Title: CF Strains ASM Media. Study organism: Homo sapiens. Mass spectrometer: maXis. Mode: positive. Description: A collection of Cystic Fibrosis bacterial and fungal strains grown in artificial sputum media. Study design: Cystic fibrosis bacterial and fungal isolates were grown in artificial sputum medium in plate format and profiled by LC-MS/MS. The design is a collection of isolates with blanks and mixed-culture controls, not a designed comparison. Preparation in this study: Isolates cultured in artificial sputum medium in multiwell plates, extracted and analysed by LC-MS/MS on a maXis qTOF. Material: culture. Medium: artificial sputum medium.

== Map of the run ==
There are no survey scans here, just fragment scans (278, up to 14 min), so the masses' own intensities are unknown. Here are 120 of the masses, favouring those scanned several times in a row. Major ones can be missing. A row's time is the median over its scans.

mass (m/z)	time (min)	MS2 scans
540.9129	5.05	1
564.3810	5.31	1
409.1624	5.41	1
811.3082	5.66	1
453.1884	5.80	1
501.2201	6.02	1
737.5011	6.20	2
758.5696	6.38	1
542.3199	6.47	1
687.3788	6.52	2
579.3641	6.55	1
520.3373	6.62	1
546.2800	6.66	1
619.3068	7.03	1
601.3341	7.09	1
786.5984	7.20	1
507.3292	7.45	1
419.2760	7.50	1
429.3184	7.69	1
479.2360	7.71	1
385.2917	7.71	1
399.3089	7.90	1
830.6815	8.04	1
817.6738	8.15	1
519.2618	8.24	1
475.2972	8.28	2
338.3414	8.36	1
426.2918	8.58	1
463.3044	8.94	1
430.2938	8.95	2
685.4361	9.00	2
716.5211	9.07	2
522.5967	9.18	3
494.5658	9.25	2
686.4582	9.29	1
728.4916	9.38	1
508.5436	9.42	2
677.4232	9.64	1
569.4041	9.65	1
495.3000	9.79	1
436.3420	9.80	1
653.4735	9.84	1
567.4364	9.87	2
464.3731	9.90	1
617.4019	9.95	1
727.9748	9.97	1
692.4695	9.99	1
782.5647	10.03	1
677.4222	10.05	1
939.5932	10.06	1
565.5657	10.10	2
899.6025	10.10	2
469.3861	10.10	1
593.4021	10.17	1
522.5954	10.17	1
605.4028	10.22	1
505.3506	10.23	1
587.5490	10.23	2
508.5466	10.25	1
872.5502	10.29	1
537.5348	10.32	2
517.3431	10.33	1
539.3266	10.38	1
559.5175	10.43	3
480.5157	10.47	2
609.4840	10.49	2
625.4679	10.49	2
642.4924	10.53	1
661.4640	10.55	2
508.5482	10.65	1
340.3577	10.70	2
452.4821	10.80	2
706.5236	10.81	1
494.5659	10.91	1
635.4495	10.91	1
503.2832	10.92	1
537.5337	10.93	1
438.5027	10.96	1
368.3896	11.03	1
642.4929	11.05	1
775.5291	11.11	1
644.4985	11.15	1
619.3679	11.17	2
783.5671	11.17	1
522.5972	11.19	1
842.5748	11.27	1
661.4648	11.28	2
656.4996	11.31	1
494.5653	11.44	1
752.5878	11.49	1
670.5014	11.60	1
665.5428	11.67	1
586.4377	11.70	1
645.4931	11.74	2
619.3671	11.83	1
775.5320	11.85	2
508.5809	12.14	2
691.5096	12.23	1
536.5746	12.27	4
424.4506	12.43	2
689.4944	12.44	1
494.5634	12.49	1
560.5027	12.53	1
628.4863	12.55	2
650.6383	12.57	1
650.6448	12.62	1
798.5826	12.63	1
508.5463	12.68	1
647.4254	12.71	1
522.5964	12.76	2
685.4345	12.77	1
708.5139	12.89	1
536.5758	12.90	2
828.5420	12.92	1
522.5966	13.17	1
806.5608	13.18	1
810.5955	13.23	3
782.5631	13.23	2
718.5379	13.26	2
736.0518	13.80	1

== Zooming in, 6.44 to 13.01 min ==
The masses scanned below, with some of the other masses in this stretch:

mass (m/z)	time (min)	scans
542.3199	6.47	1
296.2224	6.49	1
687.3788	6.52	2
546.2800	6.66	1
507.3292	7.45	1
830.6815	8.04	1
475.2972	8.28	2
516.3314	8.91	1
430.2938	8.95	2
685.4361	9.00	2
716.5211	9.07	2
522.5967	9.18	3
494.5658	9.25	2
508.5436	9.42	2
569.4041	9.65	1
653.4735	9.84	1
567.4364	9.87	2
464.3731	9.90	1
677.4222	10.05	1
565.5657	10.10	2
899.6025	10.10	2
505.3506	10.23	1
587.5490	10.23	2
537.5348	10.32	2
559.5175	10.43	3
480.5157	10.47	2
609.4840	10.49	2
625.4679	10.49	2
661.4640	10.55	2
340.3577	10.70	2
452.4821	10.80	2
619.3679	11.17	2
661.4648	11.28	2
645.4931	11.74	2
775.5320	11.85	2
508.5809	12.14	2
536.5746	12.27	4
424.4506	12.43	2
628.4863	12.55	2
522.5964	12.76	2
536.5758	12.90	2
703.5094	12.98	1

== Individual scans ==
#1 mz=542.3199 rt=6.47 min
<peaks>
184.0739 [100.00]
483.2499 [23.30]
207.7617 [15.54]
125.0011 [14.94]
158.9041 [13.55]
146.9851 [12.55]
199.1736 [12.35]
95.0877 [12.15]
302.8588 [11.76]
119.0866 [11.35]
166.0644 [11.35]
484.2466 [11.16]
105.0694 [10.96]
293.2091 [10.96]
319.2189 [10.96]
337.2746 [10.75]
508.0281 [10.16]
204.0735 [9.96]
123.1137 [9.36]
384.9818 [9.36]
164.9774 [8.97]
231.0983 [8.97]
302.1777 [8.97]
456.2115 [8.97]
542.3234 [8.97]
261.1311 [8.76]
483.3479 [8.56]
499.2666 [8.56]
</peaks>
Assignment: Ion formula C26H50NNaO7P+; adduct and structure open. Likely class: Glycerophospholipids. This scan alone may not settle the call.
Peak assignments: 105.0694: C8H9+ | 119.0866: C9H11+ | 146.9851: C4H4O4P+ | 166.0644: C12H8N+ | 337.2746: C21H37O3+ | 456.2115: C20H36NNaO7P+ | 483.2499: C23H41NaO7P+ | 484.2466: C22H40NNaO7P+ | 542.3234: precursor

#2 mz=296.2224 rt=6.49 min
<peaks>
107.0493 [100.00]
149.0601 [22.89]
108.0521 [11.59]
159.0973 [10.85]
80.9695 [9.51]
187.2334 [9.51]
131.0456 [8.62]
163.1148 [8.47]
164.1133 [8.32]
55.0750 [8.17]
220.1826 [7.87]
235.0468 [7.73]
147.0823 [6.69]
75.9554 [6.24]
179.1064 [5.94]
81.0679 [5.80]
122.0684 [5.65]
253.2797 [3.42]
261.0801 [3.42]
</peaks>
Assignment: Ion formula probably C17H30NO3+.
Peak assignments: 107.0493: C7H7O+ | 149.0601: C9H9O2+ | 179.1064: C11H15O2+

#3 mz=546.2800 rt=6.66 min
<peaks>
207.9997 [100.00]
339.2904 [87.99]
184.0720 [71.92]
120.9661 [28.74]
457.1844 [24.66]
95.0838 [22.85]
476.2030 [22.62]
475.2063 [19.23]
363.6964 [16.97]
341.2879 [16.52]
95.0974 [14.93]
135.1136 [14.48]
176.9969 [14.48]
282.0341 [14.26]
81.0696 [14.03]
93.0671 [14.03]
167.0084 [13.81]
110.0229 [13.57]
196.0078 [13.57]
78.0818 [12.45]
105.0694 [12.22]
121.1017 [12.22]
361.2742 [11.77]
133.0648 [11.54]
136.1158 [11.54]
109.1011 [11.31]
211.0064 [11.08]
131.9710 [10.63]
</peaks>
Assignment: Tentatively the lipid LPS 18:1 (C24H46NO9P, [M+Na]+).
Peak assignments: 81.0696: C6H9+ | 105.0694: C8H9+ | 109.1011: C8H13+ | 110.0229: C5H4NO2+ | 121.1017: C9H13+ | 133.0648: C9H9O+ | 167.0084: C2H9NaO5P+ | 339.2904: C21H39O3+ | 475.2063: C20H37NaO9P+ | 476.2030: C19H36NNaO9P+

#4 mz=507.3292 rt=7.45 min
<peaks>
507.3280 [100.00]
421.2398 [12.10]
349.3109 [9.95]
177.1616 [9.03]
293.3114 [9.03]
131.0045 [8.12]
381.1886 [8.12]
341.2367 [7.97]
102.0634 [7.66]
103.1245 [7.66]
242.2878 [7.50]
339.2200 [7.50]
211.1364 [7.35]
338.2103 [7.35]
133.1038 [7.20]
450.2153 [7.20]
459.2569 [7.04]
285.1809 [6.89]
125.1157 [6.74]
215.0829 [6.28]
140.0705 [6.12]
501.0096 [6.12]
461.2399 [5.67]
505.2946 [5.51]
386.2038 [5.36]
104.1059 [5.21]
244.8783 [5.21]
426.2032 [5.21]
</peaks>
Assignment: Ion formula probably C27H48NaO7+. This ion alone may not settle the call.

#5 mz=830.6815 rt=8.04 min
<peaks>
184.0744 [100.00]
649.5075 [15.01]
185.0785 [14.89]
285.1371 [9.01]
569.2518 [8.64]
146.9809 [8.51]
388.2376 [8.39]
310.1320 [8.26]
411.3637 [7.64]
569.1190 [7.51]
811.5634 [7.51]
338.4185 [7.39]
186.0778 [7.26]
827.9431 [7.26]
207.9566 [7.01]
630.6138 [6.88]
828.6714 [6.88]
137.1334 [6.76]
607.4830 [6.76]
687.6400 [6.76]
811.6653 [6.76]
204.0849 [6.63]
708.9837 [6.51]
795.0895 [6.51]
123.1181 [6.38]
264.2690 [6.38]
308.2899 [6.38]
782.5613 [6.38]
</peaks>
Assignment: Ion formula probably C47H94N2O7P+. What was isolated is the M+1 isotope of that ion.

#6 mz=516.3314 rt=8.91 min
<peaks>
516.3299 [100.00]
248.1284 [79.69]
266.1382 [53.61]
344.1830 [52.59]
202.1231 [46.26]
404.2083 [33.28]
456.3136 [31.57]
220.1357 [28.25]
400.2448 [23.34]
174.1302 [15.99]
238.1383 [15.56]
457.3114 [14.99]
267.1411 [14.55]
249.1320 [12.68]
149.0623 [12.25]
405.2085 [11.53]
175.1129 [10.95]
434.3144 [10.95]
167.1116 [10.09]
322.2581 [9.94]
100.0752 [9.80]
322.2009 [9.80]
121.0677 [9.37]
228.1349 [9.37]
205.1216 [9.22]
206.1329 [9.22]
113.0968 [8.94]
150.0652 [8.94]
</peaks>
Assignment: Ion C28H47NNaO6+, likely [M+Na]+ of C28H47NO6; structure open.
Peak assignments: 100.0752: C5H10NO+ | 113.0968: C7H13O+ | 175.1129: C12H15O+ | 202.1231: C13H16NO+ | 228.1349: C13H19NNaO+ | 248.1284: C14H18NO3+ | 322.2581: C16H36NO5+ | 344.1830: C18H27NNaO4+ | 400.2448: C22H35NNaO4+ | 456.3136: C28H42NO4+ | 516.3299: precursor

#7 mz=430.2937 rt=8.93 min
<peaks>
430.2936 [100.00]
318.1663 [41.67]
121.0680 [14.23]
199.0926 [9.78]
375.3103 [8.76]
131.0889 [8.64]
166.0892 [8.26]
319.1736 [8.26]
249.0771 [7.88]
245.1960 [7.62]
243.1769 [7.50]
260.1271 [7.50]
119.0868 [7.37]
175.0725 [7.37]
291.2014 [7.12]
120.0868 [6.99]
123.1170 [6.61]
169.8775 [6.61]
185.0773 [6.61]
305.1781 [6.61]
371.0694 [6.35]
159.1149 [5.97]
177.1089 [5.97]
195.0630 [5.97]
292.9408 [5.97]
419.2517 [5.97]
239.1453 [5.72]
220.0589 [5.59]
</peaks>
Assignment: Ion formula probably C24H41NNaO4+. This ion alone may not settle the call.

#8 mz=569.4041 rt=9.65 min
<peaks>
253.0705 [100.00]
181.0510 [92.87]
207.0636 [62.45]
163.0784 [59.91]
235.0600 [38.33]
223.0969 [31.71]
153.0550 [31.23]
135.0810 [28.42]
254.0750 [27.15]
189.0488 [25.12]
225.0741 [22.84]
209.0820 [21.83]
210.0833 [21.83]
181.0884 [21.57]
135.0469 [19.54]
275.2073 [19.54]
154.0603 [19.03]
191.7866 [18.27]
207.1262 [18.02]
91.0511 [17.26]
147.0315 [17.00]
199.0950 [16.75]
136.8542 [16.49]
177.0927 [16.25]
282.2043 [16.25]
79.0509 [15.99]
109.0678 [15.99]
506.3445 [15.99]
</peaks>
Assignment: No confident formula. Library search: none.

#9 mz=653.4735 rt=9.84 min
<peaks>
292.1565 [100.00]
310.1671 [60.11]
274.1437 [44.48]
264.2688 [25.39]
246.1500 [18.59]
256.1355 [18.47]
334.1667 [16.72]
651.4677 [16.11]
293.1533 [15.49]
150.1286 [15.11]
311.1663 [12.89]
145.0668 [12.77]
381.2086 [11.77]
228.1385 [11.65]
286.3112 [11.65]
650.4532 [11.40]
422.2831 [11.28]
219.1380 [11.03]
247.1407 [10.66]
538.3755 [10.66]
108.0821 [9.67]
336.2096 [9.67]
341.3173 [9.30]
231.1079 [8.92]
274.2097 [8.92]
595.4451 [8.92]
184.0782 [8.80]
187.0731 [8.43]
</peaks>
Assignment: Small ions: 150.1286 C10H16N+, 108.0821 C7H10N+. No confident formula. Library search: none.

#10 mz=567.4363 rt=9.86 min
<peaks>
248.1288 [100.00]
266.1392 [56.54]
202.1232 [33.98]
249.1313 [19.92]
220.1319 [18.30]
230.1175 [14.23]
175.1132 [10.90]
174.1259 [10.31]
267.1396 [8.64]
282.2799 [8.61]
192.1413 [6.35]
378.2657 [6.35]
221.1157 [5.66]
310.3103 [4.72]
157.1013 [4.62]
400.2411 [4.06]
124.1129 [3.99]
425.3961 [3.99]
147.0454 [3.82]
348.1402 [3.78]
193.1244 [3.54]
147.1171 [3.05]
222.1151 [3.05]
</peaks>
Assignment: Ion formula probably C32H59N2O6+.
Peak assignments: 157.1013: C12H13+ | 175.1132: C12H15O+ | 202.1232: C13H16NO+ | 220.1319: C13H18NO2+ | 221.1157: C13H17O3+ | 230.1175: C14H16NO2+ | 248.1288: C14H18NO3+ | 266.1392: C14H20NO4+ | 282.2799: C18H36NO+ | 310.3103: C20H40NO+ | 378.2657: C22H36NO4+

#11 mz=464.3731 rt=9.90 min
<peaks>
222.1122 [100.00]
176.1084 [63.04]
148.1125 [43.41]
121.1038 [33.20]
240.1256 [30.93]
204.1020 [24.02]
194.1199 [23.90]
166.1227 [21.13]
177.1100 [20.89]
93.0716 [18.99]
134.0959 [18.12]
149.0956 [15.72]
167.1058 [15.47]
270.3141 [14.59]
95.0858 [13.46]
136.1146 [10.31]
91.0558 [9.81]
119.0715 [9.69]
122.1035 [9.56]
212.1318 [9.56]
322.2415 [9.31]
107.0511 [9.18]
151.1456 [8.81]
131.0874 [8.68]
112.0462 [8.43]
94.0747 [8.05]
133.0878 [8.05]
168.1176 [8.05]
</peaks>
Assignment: Ion formula probably C28H50NO4+.
Peak assignments: 95.0858: C7H11+ | 119.0715: C5H11O3+ | 134.0959: C9H12N+ | 148.1125: C10H14N+ | 149.0956: C10H13O+ | 166.1227: C10H16NO+ | 167.1058: C10H15O2+ | 176.1084: C11H14NO+ | 204.1020: C12H14NO2+ | 222.1122: C12H16NO3+ | 270.3141: C18H40N+

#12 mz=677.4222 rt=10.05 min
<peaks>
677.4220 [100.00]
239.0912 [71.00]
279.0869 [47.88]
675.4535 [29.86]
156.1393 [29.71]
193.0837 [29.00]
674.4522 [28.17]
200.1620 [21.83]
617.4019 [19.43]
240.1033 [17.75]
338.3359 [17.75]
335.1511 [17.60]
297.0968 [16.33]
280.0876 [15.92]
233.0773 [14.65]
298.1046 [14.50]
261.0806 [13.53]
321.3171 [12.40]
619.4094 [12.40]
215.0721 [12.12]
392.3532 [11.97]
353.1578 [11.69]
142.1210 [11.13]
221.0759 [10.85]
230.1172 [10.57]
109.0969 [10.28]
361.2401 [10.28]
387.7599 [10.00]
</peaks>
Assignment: Mass differences fit C2H4O2 to 617.4019. Small ions: 156.1393 C9H18NO+. No confident formula. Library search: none.

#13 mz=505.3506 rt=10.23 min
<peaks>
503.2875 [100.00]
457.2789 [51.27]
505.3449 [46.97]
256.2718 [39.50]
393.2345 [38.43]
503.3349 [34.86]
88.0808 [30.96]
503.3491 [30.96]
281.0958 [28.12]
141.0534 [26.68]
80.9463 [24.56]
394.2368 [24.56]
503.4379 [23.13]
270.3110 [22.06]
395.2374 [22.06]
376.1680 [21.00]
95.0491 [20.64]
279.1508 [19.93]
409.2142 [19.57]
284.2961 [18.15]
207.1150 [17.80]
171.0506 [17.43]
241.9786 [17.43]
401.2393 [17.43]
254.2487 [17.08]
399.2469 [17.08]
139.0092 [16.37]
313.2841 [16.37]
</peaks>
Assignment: Ion formula probably C30H49O6+. This scan alone may not settle the call. Some main peaks are unassigned, so the spectrum may be mixed.

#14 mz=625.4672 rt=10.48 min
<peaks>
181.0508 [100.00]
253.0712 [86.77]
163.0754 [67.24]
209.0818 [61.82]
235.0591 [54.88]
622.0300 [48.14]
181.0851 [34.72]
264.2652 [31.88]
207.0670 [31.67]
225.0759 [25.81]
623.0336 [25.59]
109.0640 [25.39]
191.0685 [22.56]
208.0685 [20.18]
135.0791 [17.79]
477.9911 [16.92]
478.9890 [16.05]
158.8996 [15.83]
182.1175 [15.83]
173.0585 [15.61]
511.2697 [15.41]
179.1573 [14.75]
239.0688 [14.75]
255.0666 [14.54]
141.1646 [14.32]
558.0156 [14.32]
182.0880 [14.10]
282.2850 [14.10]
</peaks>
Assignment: Small ions: 141.1646 C10H21+. No confident formula. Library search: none.

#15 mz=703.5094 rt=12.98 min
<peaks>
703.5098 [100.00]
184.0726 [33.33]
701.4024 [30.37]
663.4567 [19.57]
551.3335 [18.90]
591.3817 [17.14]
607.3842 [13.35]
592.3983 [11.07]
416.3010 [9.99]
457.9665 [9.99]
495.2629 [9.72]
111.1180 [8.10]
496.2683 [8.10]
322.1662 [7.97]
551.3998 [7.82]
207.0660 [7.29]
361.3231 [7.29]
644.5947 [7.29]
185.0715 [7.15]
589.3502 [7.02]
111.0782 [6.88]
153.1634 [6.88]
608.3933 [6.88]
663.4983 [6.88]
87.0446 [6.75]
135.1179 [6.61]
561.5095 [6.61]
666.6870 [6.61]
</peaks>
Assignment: Small ions: 153.1634 C11H21+, 135.1179 C10H15+, 111.1180 C8H15+, 87.0446 C4H7O2+. No confident formula. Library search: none.

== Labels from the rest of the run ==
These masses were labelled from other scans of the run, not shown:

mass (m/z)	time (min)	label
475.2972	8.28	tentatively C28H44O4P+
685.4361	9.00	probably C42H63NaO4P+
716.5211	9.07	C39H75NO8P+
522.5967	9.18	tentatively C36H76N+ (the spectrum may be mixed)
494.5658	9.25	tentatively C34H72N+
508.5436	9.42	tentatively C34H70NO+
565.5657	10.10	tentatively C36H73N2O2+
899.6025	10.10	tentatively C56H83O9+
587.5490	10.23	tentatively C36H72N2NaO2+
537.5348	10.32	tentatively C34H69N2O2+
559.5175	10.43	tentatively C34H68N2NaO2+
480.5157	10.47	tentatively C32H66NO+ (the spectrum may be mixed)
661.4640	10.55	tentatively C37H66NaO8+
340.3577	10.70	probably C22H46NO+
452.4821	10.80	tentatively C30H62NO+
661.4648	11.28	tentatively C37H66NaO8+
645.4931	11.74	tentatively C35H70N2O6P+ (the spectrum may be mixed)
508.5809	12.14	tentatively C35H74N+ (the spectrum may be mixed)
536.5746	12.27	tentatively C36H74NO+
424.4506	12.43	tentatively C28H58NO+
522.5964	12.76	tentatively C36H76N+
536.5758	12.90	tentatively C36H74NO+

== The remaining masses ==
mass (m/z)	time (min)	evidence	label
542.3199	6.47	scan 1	probably C26H50NNaO7P+
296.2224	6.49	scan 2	tentatively C17H30NO3+
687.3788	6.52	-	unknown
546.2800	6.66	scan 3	tentatively LPS 18:1, C24H46NO9P [M+Na]+
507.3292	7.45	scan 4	tentatively C27H48NaO7+
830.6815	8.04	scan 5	perhaps an isotope peak of C47H94N2O7P+
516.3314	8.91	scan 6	probably C28H47NO6 [M+Na]+
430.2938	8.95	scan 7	tentatively C24H41NNaO4+
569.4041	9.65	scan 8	unknown
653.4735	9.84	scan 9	unknown
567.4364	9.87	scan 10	tentatively C32H59N2O6+
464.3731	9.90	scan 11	tentatively C28H50NO4+
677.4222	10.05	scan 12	unknown
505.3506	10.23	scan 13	tentatively C30H49O6+ (the spectrum may be mixed)
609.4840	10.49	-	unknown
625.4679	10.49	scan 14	unknown
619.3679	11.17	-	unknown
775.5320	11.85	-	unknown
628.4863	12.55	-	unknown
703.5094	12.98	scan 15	unknown